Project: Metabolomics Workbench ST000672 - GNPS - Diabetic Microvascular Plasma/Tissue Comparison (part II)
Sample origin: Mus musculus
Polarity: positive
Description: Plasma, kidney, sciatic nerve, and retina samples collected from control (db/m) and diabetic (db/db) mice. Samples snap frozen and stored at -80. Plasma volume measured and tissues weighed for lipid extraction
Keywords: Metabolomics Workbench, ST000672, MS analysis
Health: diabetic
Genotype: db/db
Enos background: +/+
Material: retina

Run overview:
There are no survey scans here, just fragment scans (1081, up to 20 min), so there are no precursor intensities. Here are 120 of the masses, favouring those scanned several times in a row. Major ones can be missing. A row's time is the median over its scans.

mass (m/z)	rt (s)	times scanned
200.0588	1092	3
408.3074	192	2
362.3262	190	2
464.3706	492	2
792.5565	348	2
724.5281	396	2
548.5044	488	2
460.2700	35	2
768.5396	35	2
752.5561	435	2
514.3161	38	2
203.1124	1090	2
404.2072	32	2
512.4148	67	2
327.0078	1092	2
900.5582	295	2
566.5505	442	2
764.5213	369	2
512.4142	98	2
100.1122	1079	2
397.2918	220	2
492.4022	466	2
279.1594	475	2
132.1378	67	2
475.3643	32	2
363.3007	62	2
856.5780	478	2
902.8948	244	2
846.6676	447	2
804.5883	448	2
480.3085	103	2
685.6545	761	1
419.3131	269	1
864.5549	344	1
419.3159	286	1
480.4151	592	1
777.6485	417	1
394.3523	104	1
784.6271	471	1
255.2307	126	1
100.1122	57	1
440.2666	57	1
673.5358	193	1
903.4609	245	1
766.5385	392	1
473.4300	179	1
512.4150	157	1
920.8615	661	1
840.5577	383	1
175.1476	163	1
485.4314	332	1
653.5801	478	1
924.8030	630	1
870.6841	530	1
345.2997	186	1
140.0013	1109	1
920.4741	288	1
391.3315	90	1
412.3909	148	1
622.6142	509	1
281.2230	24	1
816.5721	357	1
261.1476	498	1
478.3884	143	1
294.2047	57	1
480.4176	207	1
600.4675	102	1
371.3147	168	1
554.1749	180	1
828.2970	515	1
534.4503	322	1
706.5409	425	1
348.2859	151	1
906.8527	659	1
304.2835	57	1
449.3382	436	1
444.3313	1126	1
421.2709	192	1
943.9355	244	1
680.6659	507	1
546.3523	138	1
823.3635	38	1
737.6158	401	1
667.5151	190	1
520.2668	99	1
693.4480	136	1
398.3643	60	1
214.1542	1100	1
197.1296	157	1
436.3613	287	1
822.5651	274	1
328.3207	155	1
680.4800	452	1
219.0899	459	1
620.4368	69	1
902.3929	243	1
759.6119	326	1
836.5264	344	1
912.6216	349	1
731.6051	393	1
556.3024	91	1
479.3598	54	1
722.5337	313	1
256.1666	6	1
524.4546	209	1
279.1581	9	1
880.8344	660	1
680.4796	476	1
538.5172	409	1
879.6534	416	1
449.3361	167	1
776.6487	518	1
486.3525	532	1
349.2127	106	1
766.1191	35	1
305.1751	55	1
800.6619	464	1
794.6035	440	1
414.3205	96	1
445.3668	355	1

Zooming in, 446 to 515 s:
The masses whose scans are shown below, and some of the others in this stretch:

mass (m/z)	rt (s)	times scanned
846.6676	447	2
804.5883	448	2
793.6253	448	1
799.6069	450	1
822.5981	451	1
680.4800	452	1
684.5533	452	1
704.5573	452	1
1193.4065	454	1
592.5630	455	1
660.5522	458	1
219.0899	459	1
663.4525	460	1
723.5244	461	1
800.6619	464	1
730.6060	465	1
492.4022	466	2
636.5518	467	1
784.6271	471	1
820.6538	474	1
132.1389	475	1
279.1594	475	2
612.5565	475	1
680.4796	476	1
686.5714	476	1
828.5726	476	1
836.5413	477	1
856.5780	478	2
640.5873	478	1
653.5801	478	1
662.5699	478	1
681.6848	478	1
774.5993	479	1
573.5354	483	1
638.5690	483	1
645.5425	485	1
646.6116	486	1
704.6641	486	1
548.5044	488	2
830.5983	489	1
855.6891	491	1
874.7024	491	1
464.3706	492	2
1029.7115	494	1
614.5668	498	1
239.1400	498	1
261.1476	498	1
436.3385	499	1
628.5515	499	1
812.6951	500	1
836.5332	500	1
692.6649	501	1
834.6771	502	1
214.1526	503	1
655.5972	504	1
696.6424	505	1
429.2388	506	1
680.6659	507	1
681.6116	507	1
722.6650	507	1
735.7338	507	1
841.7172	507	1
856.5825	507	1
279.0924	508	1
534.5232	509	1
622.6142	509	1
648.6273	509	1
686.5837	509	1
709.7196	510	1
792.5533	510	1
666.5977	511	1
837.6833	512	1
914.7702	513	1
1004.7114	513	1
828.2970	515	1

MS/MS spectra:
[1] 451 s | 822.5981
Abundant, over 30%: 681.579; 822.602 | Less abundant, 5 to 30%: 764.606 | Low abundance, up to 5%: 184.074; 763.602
Composition C47H85NO8P+; not identified further.

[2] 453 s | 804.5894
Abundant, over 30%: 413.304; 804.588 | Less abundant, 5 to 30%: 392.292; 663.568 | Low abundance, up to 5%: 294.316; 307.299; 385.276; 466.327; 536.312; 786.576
Tentatively the lipid PE O-42:7 (C47H82NO7P, [M+H]+). (p = 0.63).
Peak formulas, by exact mass: 307.299 C21H39O+; 392.292 C20H43NO4P+; 536.312 C29H47NO6P+; 786.576 C47H81NO6P+ (loss of H2O); 804.588 C47H83NO7P+ (precursor)

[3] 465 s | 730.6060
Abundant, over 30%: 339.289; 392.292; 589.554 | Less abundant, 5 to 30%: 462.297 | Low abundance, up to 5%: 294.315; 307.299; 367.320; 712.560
Tentative formulas, best first: C42H85NO6P+, score 0.33. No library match.

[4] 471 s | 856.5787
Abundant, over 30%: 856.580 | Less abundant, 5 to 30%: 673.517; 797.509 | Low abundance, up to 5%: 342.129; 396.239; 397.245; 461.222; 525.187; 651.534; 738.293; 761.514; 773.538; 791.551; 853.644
C48H84NNaO8P+; most likely C48H84NO8P as [M+Na]+. No structure assigned. (p = 0.87).
Peak formulas, by exact mass: 761.514 C44H74O8P+ (loss of C4H10NNa); 797.509 C45H75NaO8P+ (loss of C3H9N); 856.580 C48H84NNaO8P+ (precursor)

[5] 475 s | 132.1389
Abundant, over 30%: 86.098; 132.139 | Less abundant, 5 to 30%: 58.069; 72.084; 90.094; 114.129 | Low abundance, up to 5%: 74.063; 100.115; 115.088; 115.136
Best ion formula, uncertain: C7H18NO+. This scan alone may not settle the call.

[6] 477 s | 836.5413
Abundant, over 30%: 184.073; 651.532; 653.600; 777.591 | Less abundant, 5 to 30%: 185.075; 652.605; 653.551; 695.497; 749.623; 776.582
[M+H]+ of PS 40:6, C46H78NO10P (rule-based lipid annotation).
Peak formulas, by exact mass: 652.605 C44H78NO2+; 653.551 C43H73O4+

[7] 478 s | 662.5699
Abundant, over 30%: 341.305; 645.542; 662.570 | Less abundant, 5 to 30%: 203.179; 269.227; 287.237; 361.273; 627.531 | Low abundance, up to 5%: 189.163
Fragments are those of a diacylglycerol. Mass fits DG 18:0_20:4, C41H72O5, as [M+NH4]+.
Peak formulas, by exact mass: 203.179 C15H23+; 269.227 C20H29+; 287.237 C20H31O+; 341.305 C21H41O3+; 361.273 C23H37O3+; 627.531 C41H71O4+ (loss of H2O + NH3); 645.542 C41H73O5+ (loss of NH3); 662.570 C41H76NO5+ (precursor)

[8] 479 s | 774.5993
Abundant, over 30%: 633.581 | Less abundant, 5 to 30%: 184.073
Composition C43H85NO8P+; not identified further. (p = 0.93). Class: Glycerophospholipids.
Peak formulas, by exact mass: 184.073 C5H15NO4P+; 633.581 C41H77O4+

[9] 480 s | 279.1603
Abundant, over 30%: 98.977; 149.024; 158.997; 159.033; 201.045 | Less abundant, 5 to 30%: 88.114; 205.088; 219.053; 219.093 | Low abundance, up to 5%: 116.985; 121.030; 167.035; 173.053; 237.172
Reads as calcium adduct ion (CaC10H27N2O4+). (p = 0.73)

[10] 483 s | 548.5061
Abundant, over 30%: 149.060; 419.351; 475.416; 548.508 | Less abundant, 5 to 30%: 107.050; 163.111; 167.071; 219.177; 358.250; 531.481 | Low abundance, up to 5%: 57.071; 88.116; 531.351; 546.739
Mass differences fit NH3 to 531.481. Tentative formulas, best first: C35H66NO3+, score 0.44. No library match.

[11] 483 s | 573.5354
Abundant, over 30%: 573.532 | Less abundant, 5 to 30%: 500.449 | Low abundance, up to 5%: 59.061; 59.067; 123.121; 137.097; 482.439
Tentative formulas, best first: C37H69N2O2+, score 0.71. Top candidate: [M+H]+ of C37H68N2O2. Assuming C37H69N2O2+: peaks explained: 500.449 C33H58NO2+, 137.097 C9H13O+, 59.061 C2H7N2+. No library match.

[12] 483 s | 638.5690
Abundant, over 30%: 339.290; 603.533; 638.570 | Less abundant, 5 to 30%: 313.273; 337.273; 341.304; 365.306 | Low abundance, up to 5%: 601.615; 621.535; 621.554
diacylglycerol; DG 36:2; C39H72O5; [M+NH4]+.
Peak formulas, by exact mass: 313.273 C19H37O3+; 337.273 C21H37O3+; 339.290 C21H39O3+; 341.304 C21H41O3+; 365.306 C23H41O3+; 603.533 C39H71O4+ (loss of H2O + NH3); 638.570 C39H76NO5+ (precursor)

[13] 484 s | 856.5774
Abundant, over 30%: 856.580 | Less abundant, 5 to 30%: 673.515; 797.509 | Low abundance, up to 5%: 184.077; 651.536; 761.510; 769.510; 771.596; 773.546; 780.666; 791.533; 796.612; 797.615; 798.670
C48H84NNaO8P+; most likely C48H84NO8P as [M+Na]+. No structure assigned. (p = 0.85).
Peak formulas, by exact mass: 651.536 C43H71O4+; 769.510 C44H75NaO7P+ (loss of C4H9NO); 797.509 C45H75NaO8P+ (loss of C3H9N); 856.580 C48H84NNaO8P+ (precursor)

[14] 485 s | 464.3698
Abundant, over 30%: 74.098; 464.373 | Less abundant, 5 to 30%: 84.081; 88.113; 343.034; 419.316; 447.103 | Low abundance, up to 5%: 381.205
Small ions: 88.113 C5H14N+, 84.081 C5H10N+. Formula: undetermined. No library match.

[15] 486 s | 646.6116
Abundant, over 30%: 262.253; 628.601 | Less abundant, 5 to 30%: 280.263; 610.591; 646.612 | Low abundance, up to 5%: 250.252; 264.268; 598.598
C42H80NO3+; most likely C42H79NO3 as [M+H]+. No structure assigned. (p = 0.99).
Peak formulas, by exact mass: 262.253 C18H32N+; 280.263 C18H34NO+; 610.591 C42H76NO+ (loss of 2 H2O); 628.601 C42H78NO2+ (loss of H2O); 646.612 C42H80NO3+ (precursor)

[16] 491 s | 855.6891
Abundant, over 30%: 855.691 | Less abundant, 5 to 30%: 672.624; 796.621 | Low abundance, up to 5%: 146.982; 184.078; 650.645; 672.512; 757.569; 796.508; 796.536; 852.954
Probably SM 42:0;O3, C47H97N2O7P, as [M+Na]+. (p = 0.85).
Peak formulas, by exact mass: 650.645 C42H84NO3+; 796.621 C44H88NNaO7P+ (loss of C3H9N); 855.691 C47H97N2NaO7P+ (precursor)

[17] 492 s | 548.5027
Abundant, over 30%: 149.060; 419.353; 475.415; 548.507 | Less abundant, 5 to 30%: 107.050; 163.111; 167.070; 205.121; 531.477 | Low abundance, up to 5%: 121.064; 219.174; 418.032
Composition C35H66NO3+; not identified further. (p = 1.00).
Peak formulas, by exact mass: 107.050 C7H7O+; 149.060 C9H9O2+; 167.070 C9H11O3+; 419.353 C27H47O3+; 475.415 C31H55O3+ (loss of C4H11N); 531.477 C35H63O3+ (loss of NH3); 548.507 C35H66NO3+ (precursor)

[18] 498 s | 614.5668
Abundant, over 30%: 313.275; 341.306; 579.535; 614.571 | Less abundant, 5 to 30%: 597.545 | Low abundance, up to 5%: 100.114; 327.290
Best ion formula, uncertain: C37H76NO5+.
Peak formulas, by exact mass: 313.275 C19H37O3+; 327.290 C20H39O3+; 341.306 C21H41O3+; 579.535 C37H71O4+ (loss of H2O + NH3); 597.545 C37H73O5+ (loss of NH3); 614.571 C37H76NO5+ (precursor)

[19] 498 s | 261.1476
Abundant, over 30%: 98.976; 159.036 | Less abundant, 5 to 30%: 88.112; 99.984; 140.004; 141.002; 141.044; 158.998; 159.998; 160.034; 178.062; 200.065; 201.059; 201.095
Small ions: 88.112 C5H14N+. Formula: undetermined. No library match.

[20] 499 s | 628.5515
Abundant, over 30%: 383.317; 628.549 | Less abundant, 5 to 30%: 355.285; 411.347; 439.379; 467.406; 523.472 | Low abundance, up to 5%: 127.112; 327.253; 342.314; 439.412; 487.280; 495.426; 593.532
triacylglycerol; TG 34:0; C37H70O6; [M+NH4]+.
Peak formulas, by exact mass: 127.112 C8H15O+; 327.253 C19H35O4+; 355.285 C21H39O4+; 383.317 C23H43O4+; 411.347 C25H47O4+; 439.379 C27H51O4+; 439.412 C28H55O3+; 523.472 C33H63O4+; 628.549 C37H74NO6+ (precursor)

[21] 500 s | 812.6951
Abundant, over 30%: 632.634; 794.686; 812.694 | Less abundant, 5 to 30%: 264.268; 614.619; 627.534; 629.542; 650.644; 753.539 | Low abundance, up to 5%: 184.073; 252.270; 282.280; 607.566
C48H94NO8+; most likely C48H93NO8 as [M+H]+. No structure assigned. (p = 0.99).
Peak formulas, by exact mass: 264.268 C18H34N+; 632.634 C42H82NO2+; 650.644 C42H84NO3+; 794.686 C48H92NO7+ (loss of H2O); 812.694 C48H94NO8+ (precursor)

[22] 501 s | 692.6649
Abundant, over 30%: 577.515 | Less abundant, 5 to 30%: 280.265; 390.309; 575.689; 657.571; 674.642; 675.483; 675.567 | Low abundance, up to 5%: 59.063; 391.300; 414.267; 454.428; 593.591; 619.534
Likely inorganic or metal-containing ion. (p = 0.80)

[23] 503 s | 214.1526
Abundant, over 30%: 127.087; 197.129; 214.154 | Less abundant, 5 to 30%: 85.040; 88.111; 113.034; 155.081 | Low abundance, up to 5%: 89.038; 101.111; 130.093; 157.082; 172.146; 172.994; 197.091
Formula: undetermined. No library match.

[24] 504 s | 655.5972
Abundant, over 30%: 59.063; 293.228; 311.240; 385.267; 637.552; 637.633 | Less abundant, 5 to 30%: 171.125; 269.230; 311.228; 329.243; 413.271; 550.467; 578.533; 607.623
Best ion formula, uncertain: C42H80NaO3+. This ion alone may not settle the call.

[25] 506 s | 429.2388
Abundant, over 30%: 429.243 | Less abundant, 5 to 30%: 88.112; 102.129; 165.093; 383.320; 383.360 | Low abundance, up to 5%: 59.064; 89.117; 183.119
Small ions: 102.129 C6H16N+, 88.112 C5H14N+. Formula: undetermined. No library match.

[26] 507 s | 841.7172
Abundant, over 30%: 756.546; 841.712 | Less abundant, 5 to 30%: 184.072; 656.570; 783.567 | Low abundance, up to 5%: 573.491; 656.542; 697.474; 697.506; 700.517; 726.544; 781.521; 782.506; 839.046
Fragments are those of a sphingomyelin. Mass fits SM 44:2;O2, C49H97N2O6P, as [M+H]+.

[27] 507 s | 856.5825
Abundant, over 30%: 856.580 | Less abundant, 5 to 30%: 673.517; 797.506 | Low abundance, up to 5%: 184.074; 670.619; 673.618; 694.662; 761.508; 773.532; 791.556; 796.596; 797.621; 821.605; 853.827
C48H84NNaO8P+; most likely C48H84NO8P as [M+Na]+. No structure assigned. (p = 0.84).
Peak formulas, by exact mass: 797.506 C45H75NaO8P+ (loss of C3H9N); 856.580 C48H84NNaO8P+ (precursor)

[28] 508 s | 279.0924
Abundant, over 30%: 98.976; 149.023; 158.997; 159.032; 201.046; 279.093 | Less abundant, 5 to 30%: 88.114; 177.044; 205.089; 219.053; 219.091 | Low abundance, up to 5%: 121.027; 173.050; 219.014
Composition C18H16OP+; not identified further. Some main peaks are unassigned, so the spectrum may be mixed.

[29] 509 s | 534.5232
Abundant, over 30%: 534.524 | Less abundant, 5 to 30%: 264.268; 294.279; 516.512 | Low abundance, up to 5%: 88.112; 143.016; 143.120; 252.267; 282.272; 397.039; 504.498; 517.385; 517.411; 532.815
Lipid: Cer 18:1;O2/17:0 (C35H69NO3, [M+H-H2O]+).
Peak formulas, by exact mass: 88.112 C5H14N+; 264.268 C18H34N+; 294.279 C19H36NO+; 516.512 C35H66NO+ (loss of H2O); 534.524 C35H68NO2+ (precursor)

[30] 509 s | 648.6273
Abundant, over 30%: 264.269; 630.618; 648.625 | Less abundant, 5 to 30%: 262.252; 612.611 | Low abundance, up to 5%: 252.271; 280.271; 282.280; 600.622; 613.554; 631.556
ceramide; Cer 42:2;O2; C42H81NO3; [M+H]+.
Peak formulas, by exact mass: 262.252 C18H32N+; 264.269 C18H34N+; 282.280 C18H36NO+; 612.611 C42H78NO+ (loss of 2 H2O); 630.618 C42H80NO2+ (loss of H2O); 648.625 C42H82NO3+ (precursor)

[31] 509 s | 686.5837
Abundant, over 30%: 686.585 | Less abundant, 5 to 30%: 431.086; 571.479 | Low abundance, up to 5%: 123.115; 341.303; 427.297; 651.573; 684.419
Elutes with scan 30, and the two masses fit one molecule, C42H81NO3, as [M+H]+ there and [M+K]+ here. So this ion is probably C42H81KNO3+.

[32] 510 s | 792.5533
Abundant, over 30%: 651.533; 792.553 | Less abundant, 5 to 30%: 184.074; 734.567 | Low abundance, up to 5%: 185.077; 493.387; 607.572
Composition C45H79NO8P+; not identified further.

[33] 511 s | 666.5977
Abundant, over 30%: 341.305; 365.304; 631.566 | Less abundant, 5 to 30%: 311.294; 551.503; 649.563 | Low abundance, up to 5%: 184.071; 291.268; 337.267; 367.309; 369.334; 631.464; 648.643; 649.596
C41H80NO5+; most likely C41H76O5 as [M+NH4]+. No structure assigned. (p = 0.94).
Peak formulas, by exact mass: 311.294 C20H39O2+; 341.305 C21H41O3+; 365.304 C23H41O3+; 551.503 C35H67O4+; 631.566 C41H75O4+ (loss of H2O + NH3)

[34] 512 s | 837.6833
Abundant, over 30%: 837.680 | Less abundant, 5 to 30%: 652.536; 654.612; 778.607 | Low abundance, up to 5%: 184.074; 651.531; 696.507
C47H95N2NaO6P+; most likely C47H95N2O6P as [M+Na]+. No structure assigned. (p = 0.91).
Peak formulas, by exact mass: 778.607 C44H86NNaO6P+ (loss of C3H9N); 837.680 C47H95N2NaO6P+ (precursor)

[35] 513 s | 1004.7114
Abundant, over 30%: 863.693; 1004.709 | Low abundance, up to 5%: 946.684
Best ion formula, uncertain: C61H99NO8P+. (p = 0.53).
Peak formulas, by exact mass: 863.693 C59H91O4+; 1004.709 C61H99NO8P+ (precursor)

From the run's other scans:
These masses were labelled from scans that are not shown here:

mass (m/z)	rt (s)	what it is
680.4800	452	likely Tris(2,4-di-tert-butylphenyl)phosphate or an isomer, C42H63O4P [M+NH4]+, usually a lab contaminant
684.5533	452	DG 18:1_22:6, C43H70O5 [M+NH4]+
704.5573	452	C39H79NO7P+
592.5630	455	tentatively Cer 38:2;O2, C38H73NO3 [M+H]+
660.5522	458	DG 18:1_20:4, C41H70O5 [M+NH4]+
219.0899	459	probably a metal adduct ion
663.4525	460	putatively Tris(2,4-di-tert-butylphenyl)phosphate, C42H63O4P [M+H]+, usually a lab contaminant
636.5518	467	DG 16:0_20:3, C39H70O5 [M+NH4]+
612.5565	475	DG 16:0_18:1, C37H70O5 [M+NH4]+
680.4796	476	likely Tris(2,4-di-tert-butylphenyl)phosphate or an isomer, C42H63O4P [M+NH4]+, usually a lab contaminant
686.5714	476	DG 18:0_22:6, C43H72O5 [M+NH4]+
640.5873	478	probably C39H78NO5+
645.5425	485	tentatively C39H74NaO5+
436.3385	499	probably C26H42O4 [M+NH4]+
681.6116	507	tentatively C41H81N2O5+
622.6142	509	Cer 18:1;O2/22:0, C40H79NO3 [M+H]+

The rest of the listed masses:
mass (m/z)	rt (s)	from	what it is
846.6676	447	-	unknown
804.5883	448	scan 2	tentatively PE O-42:7, C47H82NO7P [M+H]+
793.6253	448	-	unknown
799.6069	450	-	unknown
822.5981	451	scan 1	probably C47H85NO8P+
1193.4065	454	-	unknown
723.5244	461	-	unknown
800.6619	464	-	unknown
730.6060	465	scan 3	unknown
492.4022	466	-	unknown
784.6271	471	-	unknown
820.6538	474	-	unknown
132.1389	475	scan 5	tentatively C7H18NO+
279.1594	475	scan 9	probably a calcium adduct ion
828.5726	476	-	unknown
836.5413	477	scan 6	PS 40:6, C46H78NO10P [M+H]+
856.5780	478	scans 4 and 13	probably C48H84NO8P [M+Na]+
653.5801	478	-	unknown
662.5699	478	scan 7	DG 18:0_20:4, C41H72O5 [M+NH4]+
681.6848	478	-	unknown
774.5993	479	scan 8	C43H85NO8P+
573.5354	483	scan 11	unknown
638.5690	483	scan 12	DG 36:2, C39H72O5 [M+NH4]+
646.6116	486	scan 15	probably C42H79NO3 [M+H]+
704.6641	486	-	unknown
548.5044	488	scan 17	C35H66NO3+
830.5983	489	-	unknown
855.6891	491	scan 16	likely SM 42:0;O3, C47H97N2O7P [M+Na]+
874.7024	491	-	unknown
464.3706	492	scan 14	unknown
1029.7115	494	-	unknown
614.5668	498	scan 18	tentatively C37H76NO5+
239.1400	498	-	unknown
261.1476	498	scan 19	unknown
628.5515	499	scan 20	TG 34:0, C37H70O6 [M+NH4]+
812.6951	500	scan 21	probably C48H93NO8 [M+H]+
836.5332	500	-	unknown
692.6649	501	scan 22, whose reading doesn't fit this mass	unknown
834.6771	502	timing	probably [M+Na]+ of the molecule that gives 812.6951 (C48H93NO8)
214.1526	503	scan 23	unknown
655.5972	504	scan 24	tentatively C42H80NaO3+
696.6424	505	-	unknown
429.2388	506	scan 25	unknown
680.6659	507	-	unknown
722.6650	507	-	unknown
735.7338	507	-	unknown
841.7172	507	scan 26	SM 44:2;O2, C49H97N2O6P [M+H]+
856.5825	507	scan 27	probably C48H84NO8P [M+Na]+
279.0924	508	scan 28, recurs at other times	probably C18H16OP+ (the spectrum may be mixed) (perhaps background, or a peak's tail)
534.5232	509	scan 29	Cer 18:1;O2/17:0, C35H69NO3 [M+H-H2O]+
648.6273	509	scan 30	Cer 42:2;O2, C42H81NO3 [M+H]+
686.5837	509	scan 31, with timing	probably [M+K]+ of the molecule that gives 648.6273 (Cer 42:2;O2)
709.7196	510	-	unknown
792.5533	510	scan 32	probably C45H79NO8P+
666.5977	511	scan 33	probably C41H76O5 [M+NH4]+
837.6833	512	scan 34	probably C47H95N2O6P [M+Na]+
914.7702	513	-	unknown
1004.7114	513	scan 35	tentatively C61H99NO8P+
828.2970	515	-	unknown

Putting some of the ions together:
- At 500 s, 2 masses probably come from one molecule, C48H93NO8: 812.6951 [M+H]+ and 834.6771 [M+Na]+.
- At 509 s, 2 masses probably come from one molecule, Cer 42:2;O2 (C42H81NO3): 648.6273 [M+H]+ and 686.5837 [M+K]+.